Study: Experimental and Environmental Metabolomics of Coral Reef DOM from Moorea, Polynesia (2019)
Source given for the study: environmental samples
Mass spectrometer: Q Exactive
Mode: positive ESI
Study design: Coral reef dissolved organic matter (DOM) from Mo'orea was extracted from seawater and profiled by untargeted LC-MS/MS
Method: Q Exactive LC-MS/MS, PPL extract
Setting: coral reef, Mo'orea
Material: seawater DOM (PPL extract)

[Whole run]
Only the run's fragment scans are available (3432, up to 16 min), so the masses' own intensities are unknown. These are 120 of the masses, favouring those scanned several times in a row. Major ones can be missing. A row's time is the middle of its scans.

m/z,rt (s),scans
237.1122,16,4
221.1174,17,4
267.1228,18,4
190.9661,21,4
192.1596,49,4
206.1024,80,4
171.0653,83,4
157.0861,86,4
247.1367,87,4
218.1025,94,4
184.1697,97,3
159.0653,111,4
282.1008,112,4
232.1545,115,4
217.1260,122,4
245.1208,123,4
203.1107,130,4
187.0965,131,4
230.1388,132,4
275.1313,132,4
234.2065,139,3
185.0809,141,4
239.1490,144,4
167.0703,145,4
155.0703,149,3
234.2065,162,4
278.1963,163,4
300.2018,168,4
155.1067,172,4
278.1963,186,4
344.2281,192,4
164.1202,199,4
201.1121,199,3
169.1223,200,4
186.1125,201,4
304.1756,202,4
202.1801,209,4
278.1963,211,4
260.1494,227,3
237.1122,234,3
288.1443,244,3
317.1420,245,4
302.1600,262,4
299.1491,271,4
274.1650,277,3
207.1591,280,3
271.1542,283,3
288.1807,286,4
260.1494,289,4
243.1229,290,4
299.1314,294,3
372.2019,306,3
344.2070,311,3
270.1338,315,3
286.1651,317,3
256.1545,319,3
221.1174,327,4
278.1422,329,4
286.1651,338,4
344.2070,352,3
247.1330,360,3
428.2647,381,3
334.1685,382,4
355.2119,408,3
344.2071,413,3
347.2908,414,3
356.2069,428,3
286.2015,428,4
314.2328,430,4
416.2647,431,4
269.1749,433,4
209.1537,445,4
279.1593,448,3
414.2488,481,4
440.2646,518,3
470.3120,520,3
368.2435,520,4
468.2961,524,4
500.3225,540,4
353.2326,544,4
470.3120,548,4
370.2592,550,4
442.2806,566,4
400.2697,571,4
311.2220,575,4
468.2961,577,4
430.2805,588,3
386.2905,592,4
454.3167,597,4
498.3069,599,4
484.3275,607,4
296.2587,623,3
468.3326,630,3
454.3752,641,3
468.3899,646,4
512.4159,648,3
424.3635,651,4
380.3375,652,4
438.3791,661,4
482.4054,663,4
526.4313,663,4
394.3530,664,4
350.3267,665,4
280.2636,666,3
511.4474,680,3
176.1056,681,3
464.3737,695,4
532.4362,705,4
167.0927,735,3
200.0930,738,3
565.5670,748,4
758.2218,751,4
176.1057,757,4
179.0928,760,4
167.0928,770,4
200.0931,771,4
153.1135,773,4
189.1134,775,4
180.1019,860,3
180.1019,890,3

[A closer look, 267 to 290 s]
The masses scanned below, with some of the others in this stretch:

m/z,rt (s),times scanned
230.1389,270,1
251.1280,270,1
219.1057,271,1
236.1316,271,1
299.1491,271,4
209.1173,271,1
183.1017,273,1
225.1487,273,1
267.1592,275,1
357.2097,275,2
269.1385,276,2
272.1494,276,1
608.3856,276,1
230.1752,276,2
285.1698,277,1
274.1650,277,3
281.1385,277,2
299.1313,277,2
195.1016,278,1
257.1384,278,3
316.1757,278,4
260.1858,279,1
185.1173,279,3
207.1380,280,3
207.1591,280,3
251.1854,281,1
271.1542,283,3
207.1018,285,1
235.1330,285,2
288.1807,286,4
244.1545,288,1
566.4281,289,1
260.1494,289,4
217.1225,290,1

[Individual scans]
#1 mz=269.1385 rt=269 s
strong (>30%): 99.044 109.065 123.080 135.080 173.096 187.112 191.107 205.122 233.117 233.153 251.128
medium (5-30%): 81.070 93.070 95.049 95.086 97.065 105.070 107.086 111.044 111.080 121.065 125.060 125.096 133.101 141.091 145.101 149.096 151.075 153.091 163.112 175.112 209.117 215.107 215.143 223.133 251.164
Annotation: Composition C14H21O5+; not identified further. Confidence 1.00.
Peak formulas, by exact mass:
  81.070 C6H9+
  93.070 C7H9+
  95.049 C6H7O+
  95.086 C7H11+
  97.065 C6H9O+
  99.044 C5H7O2+
  105.070 C8H9+
  107.086 C8H11+
  109.065 C7H9O+
  111.044 C6H7O2+
  111.080 C7H11O+
  141.091 C8H13O2+
  151.075 C9H11O2+
  163.112 C11H15O+
  173.096 C12H13O+
  175.112 C12H15O+ loss of C2H6O4
  187.112 C13H15O+
  191.107 C12H15O2+ loss of C2H6O3
  205.122 C13H17O2+ loss of CH2O2 + H2O
  209.117 C12H17O3+ loss of C2H4O2
  215.107 C14H15O2+ loss of 3 H2O
  223.133 C13H19O3+ loss of CH2O2
  233.117 C14H17O3+ loss of 2 H2O
  251.128 C14H19O4+ loss of H2O

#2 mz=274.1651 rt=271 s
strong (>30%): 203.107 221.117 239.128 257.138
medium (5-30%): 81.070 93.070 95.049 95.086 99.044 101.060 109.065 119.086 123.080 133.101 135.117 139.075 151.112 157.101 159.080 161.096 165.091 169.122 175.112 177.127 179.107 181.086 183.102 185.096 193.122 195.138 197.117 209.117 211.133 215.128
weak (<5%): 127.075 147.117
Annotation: Composition C13H24NO5+; not identified further. Confidence 1.00.
Peak formulas, by exact mass:
  81.070 C6H9+
  93.070 C7H9+
  95.049 C6H7O+
  95.086 C7H11+
  99.044 C5H7O2+
  101.060 C5H9O2+
  109.065 C7H9O+
  119.086 C9H11+
  135.117 C10H15+
  147.117 C11H15+
  151.112 C10H15O+
  157.101 C12H13+
  159.080 C11H11O+
  161.096 C11H13O+
  169.122 C10H17O2+
  175.112 C12H15O+
  177.127 C12H17O+
  179.107 C11H15O2+
  181.086 C10H13O3+
  183.102 C10H15O3+ loss of C3H9NO2
  185.096 C13H13O+
  193.122 C12H17O2+
  195.138 C12H19O2+ loss of CH5NO3
  197.117 C11H17O3+ loss of C2H7NO2
  203.107 C13H15O2+
  209.117 C12H17O3+
  211.133 C12H19O3+ loss of CH5NO2
  215.128 C11H19O4+ loss of C2H5NO
  221.117 C13H17O3+ loss of 2 H2O + NH3
  239.128 C13H19O4+ loss of H2O + NH3
  257.138 C13H21O5+ loss of NH3

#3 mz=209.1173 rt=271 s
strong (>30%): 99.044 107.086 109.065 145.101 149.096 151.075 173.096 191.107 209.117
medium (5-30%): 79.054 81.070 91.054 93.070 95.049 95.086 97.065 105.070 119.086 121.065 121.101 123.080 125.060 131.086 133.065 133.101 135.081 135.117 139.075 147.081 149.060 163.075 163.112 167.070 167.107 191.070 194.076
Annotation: Composition C12H17O3+; not identified further. Confidence 1.00.
Peak formulas, by exact mass:
  79.054 C6H7+
  81.070 C6H9+
  91.054 C7H7+
  93.070 C7H9+
  95.049 C6H7O+
  95.086 C7H11+
  97.065 C6H9O+
  99.044 C5H7O2+
  105.070 C8H9+
  107.086 C8H11+
  109.065 C7H9O+
  119.086 C9H11+ loss of C3H6O3
  131.086 C10H11+ loss of C2H6O3
  133.065 C9H9O+ loss of C3H8O2
  135.117 C10H15+ loss of C2H2O3
  147.081 C10H11O+ loss of C2H6O2
  149.060 C9H9O2+ loss of C3H8O
  151.075 C9H11O2+ loss of C3H6O
  163.075 C10H11O2+ loss of C2H6O
  163.112 C11H15O+ loss of CH2O2
  167.070 C9H11O3+ loss of C3H6
  173.096 C12H13O+ loss of 2 H2O
  191.107 C12H15O2+ loss of H2O
  209.117 precursor

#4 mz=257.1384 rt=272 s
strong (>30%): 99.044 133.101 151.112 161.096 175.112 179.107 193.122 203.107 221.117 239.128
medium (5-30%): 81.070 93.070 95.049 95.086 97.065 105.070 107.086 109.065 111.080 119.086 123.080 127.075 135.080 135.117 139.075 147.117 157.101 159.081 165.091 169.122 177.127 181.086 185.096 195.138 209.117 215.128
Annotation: Composition C13H21O5+; not identified further. Confidence 1.00.
Peak formulas, by exact mass:
  81.070 C6H9+
  93.070 C7H9+
  95.049 C6H7O+
  95.086 C7H11+
  97.065 C6H9O+
  99.044 C5H7O2+
  105.070 C8H9+
  107.086 C8H11+
  109.065 C7H9O+
  111.080 C7H11O+
  119.086 C9H11+
  135.117 C10H15+
  147.117 C11H15+
  151.112 C10H15O+
  157.101 C12H13+
  159.081 C11H11O+
  161.096 C11H13O+
  169.122 C10H17O2+ loss of C3H4O3
  175.112 C12H15O+
  177.127 C12H17O+ loss of CH4O4
  179.107 C11H15O2+ loss of C2H6O3
  181.086 C10H13O3+ loss of C3H8O2
  185.096 C13H13O+
  193.122 C12H17O2+ loss of CH2O2 + H2O
  195.138 C12H19O2+ loss of CH2O3
  203.107 C13H15O2+ loss of 3 H2O
  209.117 C12H17O3+ loss of CH4O2
  215.128 C11H19O4+ loss of C2H2O
  221.117 C13H17O3+ loss of 2 H2O
  239.128 C13H19O4+ loss of H2O

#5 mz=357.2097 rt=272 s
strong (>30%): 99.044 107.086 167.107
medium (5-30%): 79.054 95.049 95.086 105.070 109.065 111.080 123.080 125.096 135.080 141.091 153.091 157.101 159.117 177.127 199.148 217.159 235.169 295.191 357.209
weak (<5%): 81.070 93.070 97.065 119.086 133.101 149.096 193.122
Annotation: Precursor ion composition C19H33O4S+; no structure assigned.
Peak formulas, by exact mass:
  79.054 C6H7+
  81.070 C6H9+
  93.070 C7H9+
  95.049 C6H7O+
  95.086 C7H11+
  97.065 C6H9O+
  99.044 C5H7O2+
  105.070 C8H9+
  107.086 C8H11+
  109.065 C7H9O+
  111.080 C7H11O+
  119.086 C9H11+
  141.091 C8H13O2+
  157.101 C12H13+
  159.117 C12H15+
  177.127 C12H17O+
  193.122 C12H17O2+
  217.159 C15H21O+
  235.169 C15H23O2+
  295.191 C17H27O4+ loss of C2H6S
  357.209 precursor

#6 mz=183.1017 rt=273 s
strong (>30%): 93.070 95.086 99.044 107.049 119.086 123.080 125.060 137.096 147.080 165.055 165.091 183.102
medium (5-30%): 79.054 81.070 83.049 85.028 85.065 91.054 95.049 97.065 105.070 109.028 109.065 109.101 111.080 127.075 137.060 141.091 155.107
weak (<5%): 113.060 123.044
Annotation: Composition C10H15O3+; not identified further. Confidence 1.00.
Peak formulas, by exact mass:
  79.054 C6H7+
  81.070 C6H9+
  83.049 C5H7O+
  85.028 C4H5O2+ loss of C6H10O
  85.065 C5H9O+ loss of C5H6O2
  91.054 C7H7+ loss of C3H8O3
  93.070 C7H9+ loss of C3H6O3
  95.049 C6H7O+ loss of C4H8O2
  95.086 C7H11+ loss of C3H4O3
  97.065 C6H9O+ loss of C4H6O2
  99.044 C5H7O2+ loss of C5H8O
  105.070 C8H9+ loss of C2H6O3
  107.049 C7H7O+ loss of C3H8O2
  109.028 C6H5O2+ loss of C4H10O
  109.065 C7H9O+ loss of C3H6O2
  109.101 C8H13+ loss of C2H2O3
  111.080 C7H11O+ loss of C3H4O2
  113.060 C6H9O2+ loss of C4H6O
  119.086 C9H11+ loss of CH2O2 + H2O
  123.044 C7H7O2+ loss of C3H8O
  137.060 C8H9O2+ loss of C2H6O
  141.091 C8H13O2+ loss of C2H2O
  147.080 C10H11O+ loss of 2 H2O
  155.107 C9H15O2+ loss of CO
  183.102 precursor

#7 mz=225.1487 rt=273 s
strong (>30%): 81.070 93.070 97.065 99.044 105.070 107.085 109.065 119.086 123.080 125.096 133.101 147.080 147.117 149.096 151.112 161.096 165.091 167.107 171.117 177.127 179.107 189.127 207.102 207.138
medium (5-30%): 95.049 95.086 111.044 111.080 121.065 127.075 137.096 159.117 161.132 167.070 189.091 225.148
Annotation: Likely formula C13H20O3 ([M+H]+, ion C13H21O3+). Confidence 0.90.
Peak formulas, by exact mass:
  81.070 C6H9+
  93.070 C7H9+
  95.049 C6H7O+
  95.086 C7H11+
  97.065 C6H9O+
  99.044 C5H7O2+
  105.070 C8H9+
  107.085 C8H11+
  109.065 C7H9O+
  111.044 C6H7O2+
  111.080 C7H11O+
  119.086 C9H11+
  147.080 C10H11O+
  147.117 C11H15+ loss of C2H6O3
  151.112 C10H15O+ loss of C3H6O2
  159.117 C12H15+
  161.096 C11H13O+
  161.132 C12H17+ loss of CH2O2 + H2O
  167.070 C9H11O3+ loss of C4H10
  171.117 C13H15+ loss of 3 H2O
  177.127 C12H17O+ loss of CH4O2
  179.107 C11H15O2+ loss of C2H6O
  189.127 C13H17O+ loss of 2 H2O
  207.138 C13H19O2+ loss of H2O
  225.148 precursor

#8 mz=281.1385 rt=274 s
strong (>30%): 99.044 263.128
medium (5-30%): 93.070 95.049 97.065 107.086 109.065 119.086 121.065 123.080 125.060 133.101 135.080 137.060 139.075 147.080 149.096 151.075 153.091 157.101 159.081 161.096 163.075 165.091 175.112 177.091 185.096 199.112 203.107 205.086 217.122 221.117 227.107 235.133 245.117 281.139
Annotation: Composition C15H21O5+; not identified further. Confidence 1.00.
Peak formulas, by exact mass:
  93.070 C7H9+
  95.049 C6H7O+
  97.065 C6H9O+
  99.044 C5H7O2+
  107.086 C8H11+
  109.065 C7H9O+
  119.086 C9H11+
  137.060 C8H9O2+
  147.080 C10H11O+
  151.075 C9H11O2+
  157.101 C12H13+
  159.081 C11H11O+
  161.096 C11H13O+
  163.075 C10H11O2+
  175.112 C12H15O+
  177.091 C11H13O2+
  185.096 C13H13O+
  199.112 C14H15O+
  203.107 C13H15O2+ loss of C2H6O3
  205.086 C12H13O3+ loss of C3H8O2
  217.122 C14H17O2+ loss of CH2O2 + H2O
  221.117 C13H17O3+ loss of C2H4O2
  227.107 C15H15O2+ loss of 3 H2O
  235.133 C14H19O3+ loss of CH2O2
  245.117 C15H17O3+ loss of 2 H2O
  263.128 C15H19O4+ loss of H2O
  281.139 precursor

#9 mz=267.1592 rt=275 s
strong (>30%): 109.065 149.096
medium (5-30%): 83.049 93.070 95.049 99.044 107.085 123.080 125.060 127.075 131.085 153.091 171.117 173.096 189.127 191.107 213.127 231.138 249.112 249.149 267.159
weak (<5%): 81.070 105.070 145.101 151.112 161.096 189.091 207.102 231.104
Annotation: Composition C15H23O4+; not identified further. Confidence 1.00.
Peak formulas, by exact mass:
  81.070 C6H9+
  83.049 C5H7O+
  93.070 C7H9+
  95.049 C6H7O+
  99.044 C5H7O2+
  105.070 C8H9+
  107.085 C8H11+
  109.065 C7H9O+
  131.085 C10H11+
  151.112 C10H15O+
  161.096 C11H13O+
  171.117 C13H15+
  173.096 C12H13O+
  189.091 C12H13O2+
  189.127 C13H17O+ loss of C2H6O3
  191.107 C12H15O2+ loss of C3H8O2
  207.102 C12H15O3+ loss of C3H8O
  213.127 C15H17O+ loss of 3 H2O
  231.138 C15H19O2+ loss of 2 H2O
  249.149 C15H21O3+ loss of H2O
  267.159 precursor

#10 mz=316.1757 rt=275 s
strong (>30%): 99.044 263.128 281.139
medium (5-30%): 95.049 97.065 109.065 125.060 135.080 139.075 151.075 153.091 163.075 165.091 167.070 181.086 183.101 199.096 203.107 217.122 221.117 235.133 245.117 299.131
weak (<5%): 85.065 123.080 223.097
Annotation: Composition C15H26NO6+; not identified further. Confidence 1.00.
Peak formulas, by exact mass:
  85.065 C5H9O+
  95.049 C6H7O+
  97.065 C6H9O+
  99.044 C5H7O2+
  109.065 C7H9O+
  151.075 C9H11O2+
  163.075 C10H11O2+
  167.070 C9H11O3+
  181.086 C10H13O3+
  183.101 C10H15O3+
  199.096 C10H15O4+
  203.107 C13H15O2+
  217.122 C14H17O2+
  221.117 C13H17O3+
  223.097 C12H15O4+
  235.133 C14H19O3+
  245.117 C15H17O3+
  263.128 C15H19O4+ loss of 2 H2O + NH3
  281.139 C15H21O5+ loss of H2O + NH3

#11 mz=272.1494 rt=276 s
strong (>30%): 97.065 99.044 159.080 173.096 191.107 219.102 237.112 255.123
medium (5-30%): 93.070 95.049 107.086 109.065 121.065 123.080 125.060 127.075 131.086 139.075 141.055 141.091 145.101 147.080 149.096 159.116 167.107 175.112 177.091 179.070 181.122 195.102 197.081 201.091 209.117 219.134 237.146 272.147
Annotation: Likely formula C13H18O5 ([M+NH4]+, ion C13H22NO5+). Confidence 0.95.
Peak formulas, by exact mass:
  93.070 C7H9+
  95.049 C6H7O+
  97.065 C6H9O+
  99.044 C5H7O2+
  107.086 C8H11+
  109.065 C7H9O+
  131.086 C10H11+
  141.055 C7H9O3+
  141.091 C8H13O2+
  147.080 C10H11O+
  159.080 C11H11O+
  159.116 C12H15+
  173.096 C12H13O+
  175.112 C12H15O+
  177.091 C11H13O2+
  179.070 C10H11O3+
  181.122 C11H17O2+ loss of C2H5NO3
  191.107 C12H15O2+
  195.102 C11H15O3+ loss of C2H7NO2
  197.081 C10H13O4+ loss of C3H9NO
  201.091 C13H13O2+
  209.117 C12H17O3+ loss of CH5NO2
  219.102 C13H15O3+ loss of 2 H2O + NH3
  237.112 C13H17O4+ loss of H2O + NH3
  255.123 C13H19O5+ loss of NH3
  272.147 precursor

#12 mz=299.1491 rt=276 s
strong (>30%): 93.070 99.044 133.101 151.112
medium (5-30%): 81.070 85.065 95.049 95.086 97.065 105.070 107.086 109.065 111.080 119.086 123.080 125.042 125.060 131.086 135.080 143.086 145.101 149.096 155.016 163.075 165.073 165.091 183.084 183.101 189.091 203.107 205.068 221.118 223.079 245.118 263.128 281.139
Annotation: Likely formula C15H22O6 ([M+H]+, ion C15H23O6+). Confidence 0.85.
Peak formulas, by exact mass:
  81.070 C6H9+
  85.065 C5H9O+
  93.070 C7H9+
  95.049 C6H7O+
  95.086 C7H11+
  97.065 C6H9O+
  99.044 C5H7O2+
  105.070 C8H9+
  107.086 C8H11+
  109.065 C7H9O+
  111.080 C7H11O+
  119.086 C9H11+
  131.086 C10H11+
  143.086 C11H11+
  151.112 C10H15O+
  163.075 C10H11O2+
  183.101 C10H15O3+
  189.091 C12H13O2+
  203.107 C13H15O2+
  221.118 C13H17O3+ loss of C2H6O3
  245.118 C15H17O3+ loss of 3 H2O
  263.128 C15H19O4+ loss of 2 H2O
  281.139 C15H21O5+ loss of H2O

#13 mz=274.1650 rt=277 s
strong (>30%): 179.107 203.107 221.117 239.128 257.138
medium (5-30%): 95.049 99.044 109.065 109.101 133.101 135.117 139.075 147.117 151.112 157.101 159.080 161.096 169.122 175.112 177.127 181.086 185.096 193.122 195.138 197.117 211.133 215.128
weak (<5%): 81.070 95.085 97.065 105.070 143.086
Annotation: Likely formula C13H20O5 ([M+NH4]+, ion C13H24NO5+). Confidence 0.98.
Peak formulas, by exact mass:
  81.070 C6H9+
  95.049 C6H7O+
  95.085 C7H11+
  97.065 C6H9O+
  99.044 C5H7O2+
  105.070 C8H9+
  109.065 C7H9O+
  109.101 C8H13+
  135.117 C10H15+
  143.086 C11H11+
  147.117 C11H15+
  151.112 C10H15O+
  157.101 C12H13+
  159.080 C11H11O+
  161.096 C11H13O+
  169.122 C10H17O2+
  175.112 C12H15O+
  177.127 C12H17O+
  179.107 C11H15O2+
  181.086 C10H13O3+
  185.096 C13H13O+
  193.122 C12H17O2+
  195.138 C12H19O2+ loss of CH5NO3
  197.117 C11H17O3+ loss of C2H7NO2
  203.107 C13H15O2+
  211.133 C12H19O3+ loss of CH5NO2
  215.128 C11H19O4+ loss of C2H5NO
  221.117 C13H17O3+ loss of 2 H2O + NH3
  239.128 C13H19O4+ loss of H2O + NH3
  257.138 C13H21O5+ loss of NH3

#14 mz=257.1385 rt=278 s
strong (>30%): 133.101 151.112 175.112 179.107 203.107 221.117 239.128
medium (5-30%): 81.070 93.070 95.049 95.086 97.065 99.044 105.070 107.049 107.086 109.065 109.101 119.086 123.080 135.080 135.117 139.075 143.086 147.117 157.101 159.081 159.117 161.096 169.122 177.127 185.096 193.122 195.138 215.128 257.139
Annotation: Comes out with scan 13, and together they fit one molecule, C13H20O5, as [M+NH4]+ there and [M+H]+ here. That would make the ion C13H21O5+.
Peak formulas, by exact mass:
  81.070 C6H9+
  93.070 C7H9+
  95.049 C6H7O+
  95.086 C7H11+
  97.065 C6H9O+
  99.044 C5H7O2+
  105.070 C8H9+
  107.049 C7H7O+
  107.086 C8H11+
  109.065 C7H9O+
  109.101 C8H13+
  119.086 C9H11+
  135.117 C10H15+
  143.086 C11H11+
  147.117 C11H15+
  151.112 C10H15O+
  157.101 C12H13+
  159.081 C11H11O+
  159.117 C12H15+
  161.096 C11H13O+
  169.122 C10H17O2+ loss of C3H4O3
  175.112 C12H15O+
  177.127 C12H17O+ loss of CH4O4
  179.107 C11H15O2+ loss of C2H6O3
  185.096 C13H13O+
  193.122 C12H17O2+ loss of CH2O2 + H2O
  195.138 C12H19O2+ loss of CH2O3
  203.107 C13H15O2+ loss of 3 H2O
  215.128 C11H19O4+ loss of C2H2O
  221.117 C13H17O3+ loss of 2 H2O
  239.128 C13H19O4+ loss of H2O
  257.139 precursor

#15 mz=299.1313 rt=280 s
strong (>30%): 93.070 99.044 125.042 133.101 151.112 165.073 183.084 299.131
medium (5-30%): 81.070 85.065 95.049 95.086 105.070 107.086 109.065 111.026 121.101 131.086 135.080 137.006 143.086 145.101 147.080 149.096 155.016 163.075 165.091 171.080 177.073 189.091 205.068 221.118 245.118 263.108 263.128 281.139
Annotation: Composition C15H23O4S+; not identified further. Confidence 0.97.
Peak formulas, by exact mass:
  81.070 C6H9+
  85.065 C5H9O+
  93.070 C7H9+
  95.049 C6H7O+
  95.086 C7H11+
  99.044 C5H7O2+
  105.070 C8H9+
  107.086 C8H11+
  109.065 C7H9O+
  111.026 C6H7S+
  125.042 C7H9S+
  131.086 C10H11+
  137.006 C7H5OS+
  143.086 C11H11+
  147.080 C10H11O+
  151.112 C10H15O+
  155.016 C7H7O2S+
  163.075 C10H11O2+
  165.073 C10H13S+
  171.080 C12H11O+
  177.073 C11H13S+
  183.084 C10H15OS+
  189.091 C12H13O2+
  205.068 C12H13OS+
  221.118 C13H17O3+ loss of C2H6OS
  245.118 C15H17O3+
  263.128 C15H19O4+
  299.131 precursor

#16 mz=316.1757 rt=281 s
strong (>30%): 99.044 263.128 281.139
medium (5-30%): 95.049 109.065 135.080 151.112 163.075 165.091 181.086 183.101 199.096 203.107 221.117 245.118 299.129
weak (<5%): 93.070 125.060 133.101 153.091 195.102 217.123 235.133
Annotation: Likely formula C15H22O6 ([M+NH4]+, ion C15H26NO6+). Confidence 0.98.
Peak formulas, by exact mass:
  93.070 C7H9+
  95.049 C6H7O+
  99.044 C5H7O2+
  109.065 C7H9O+
  151.112 C10H15O+
  163.075 C10H11O2+
  181.086 C10H13O3+
  183.101 C10H15O3+
  195.102 C11H15O3+
  199.096 C10H15O4+
  203.107 C13H15O2+
  217.123 C14H17O2+
  221.117 C13H17O3+
  235.133 C14H19O3+
  245.118 C15H17O3+
  263.128 C15H19O4+ loss of 2 H2O + NH3
  281.139 C15H21O5+ loss of H2O + NH3

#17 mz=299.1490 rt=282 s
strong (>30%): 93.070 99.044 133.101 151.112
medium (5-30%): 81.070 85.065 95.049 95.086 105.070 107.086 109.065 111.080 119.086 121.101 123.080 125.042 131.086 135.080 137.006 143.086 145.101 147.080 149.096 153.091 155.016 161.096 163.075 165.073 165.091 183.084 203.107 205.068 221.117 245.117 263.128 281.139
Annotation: Likely formula C15H22O6 ([M+H]+, ion C15H23O6+). Confidence 0.85.
Peak formulas, by exact mass:
  81.070 C6H9+
  85.065 C5H9O+
  93.070 C7H9+
  95.049 C6H7O+
  95.086 C7H11+
  99.044 C5H7O2+
  105.070 C8H9+
  107.086 C8H11+
  109.065 C7H9O+
  111.080 C7H11O+
  119.086 C9H11+
  131.086 C10H11+
  143.086 C11H11+
  147.080 C10H11O+
  151.112 C10H15O+
  161.096 C11H13O+
  163.075 C10H11O2+
  203.107 C13H15O2+
  221.117 C13H17O3+ loss of C2H6O3
  245.117 C15H17O3+ loss of 3 H2O
  263.128 C15H19O4+ loss of 2 H2O
  281.139 C15H21O5+ loss of H2O

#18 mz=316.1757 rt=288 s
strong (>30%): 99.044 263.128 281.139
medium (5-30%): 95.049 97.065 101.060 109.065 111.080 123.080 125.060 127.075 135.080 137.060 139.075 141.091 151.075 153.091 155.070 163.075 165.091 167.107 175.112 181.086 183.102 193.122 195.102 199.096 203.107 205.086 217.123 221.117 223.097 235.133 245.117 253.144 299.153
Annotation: Likely formula C15H22O6 ([M+NH4]+, ion C15H26NO6+). Confidence 0.98.
Peak formulas, by exact mass:
  95.049 C6H7O+
  97.065 C6H9O+
  99.044 C5H7O2+
  101.060 C5H9O2+
  109.065 C7H9O+
  111.080 C7H11O+
  137.060 C8H9O2+
  141.091 C8H13O2+
  151.075 C9H11O2+
  155.070 C8H11O3+
  163.075 C10H11O2+
  175.112 C12H15O+
  181.086 C10H13O3+
  183.102 C10H15O3+
  193.122 C12H17O2+
  195.102 C11H15O3+
  199.096 C10H15O4+
  203.107 C13H15O2+
  205.086 C12H13O3+
  217.123 C14H17O2+
  221.117 C13H17O3+
  223.097 C12H15O4+
  235.133 C14H19O3+
  245.117 C15H17O3+
  253.144 C14H21O4+ loss of CH5NO2
  263.128 C15H19O4+ loss of 2 H2O + NH3
  281.139 C15H21O5+ loss of H2O + NH3

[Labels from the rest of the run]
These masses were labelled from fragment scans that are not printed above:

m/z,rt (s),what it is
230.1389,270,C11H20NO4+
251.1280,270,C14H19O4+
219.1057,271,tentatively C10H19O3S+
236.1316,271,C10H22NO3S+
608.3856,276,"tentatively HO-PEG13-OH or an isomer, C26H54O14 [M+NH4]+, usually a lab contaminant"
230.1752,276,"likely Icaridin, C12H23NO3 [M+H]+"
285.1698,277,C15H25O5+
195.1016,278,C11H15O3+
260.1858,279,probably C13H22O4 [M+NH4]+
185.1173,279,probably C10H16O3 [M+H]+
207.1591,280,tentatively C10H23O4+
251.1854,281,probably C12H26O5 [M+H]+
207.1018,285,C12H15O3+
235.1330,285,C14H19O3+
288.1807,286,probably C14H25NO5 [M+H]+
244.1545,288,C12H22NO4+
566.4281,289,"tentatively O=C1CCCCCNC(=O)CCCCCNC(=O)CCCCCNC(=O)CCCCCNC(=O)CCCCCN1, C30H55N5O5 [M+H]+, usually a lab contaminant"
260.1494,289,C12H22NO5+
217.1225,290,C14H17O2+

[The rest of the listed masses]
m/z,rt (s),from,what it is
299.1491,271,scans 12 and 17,probably C15H22O6 [M+H]+
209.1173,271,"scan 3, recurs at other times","C12H17O3+ (perhaps background, or a peak's tail)"
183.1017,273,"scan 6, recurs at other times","C10H15O3+ (perhaps background, or a peak's tail)"
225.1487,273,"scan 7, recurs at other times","probably C13H20O3 [M+H]+ (perhaps background, or a peak's tail)"
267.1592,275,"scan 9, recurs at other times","C15H23O4+ (perhaps background, or a peak's tail)"
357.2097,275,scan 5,C19H33O4S+
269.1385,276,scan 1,C14H21O5+
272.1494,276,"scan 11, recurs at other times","probably C13H18O5 [M+NH4]+ (perhaps background, or a peak's tail)"
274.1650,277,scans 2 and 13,probably C13H20O5 [M+NH4]+
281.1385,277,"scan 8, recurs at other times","C15H21O5+ (perhaps background, or a peak's tail)"
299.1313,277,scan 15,C15H23O4S+
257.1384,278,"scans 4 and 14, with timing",probably [M+H]+ of the molecule that gives 274.1650 (C13H20O5)
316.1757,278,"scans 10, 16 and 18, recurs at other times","probably C15H22O6 [M+NH4]+ (perhaps background, or a peak's tail)"
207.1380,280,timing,probably [M+H-2H2O]+ of the molecule that gives 260.1858 (C13H22O4)
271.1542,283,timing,probably [M+H-NH3]+ of the molecule that gives 288.1807 (C14H25NO5)

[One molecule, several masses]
- At 277 s, 2 masses probably come from one molecule, C13H20O5: 274.1650 [M+NH4]+ and 257.1384 [M+H]+.
- At 279 s, 2 masses probably come from one molecule, C13H22O4: 260.1858 [M+NH4]+ and 207.1380 [M+H-2H2O]+.
- At 286 s, 2 masses probably come from one molecule, C14H25NO5: 288.1807 [M+H]+ and 271.1542 [M+H-NH3]+.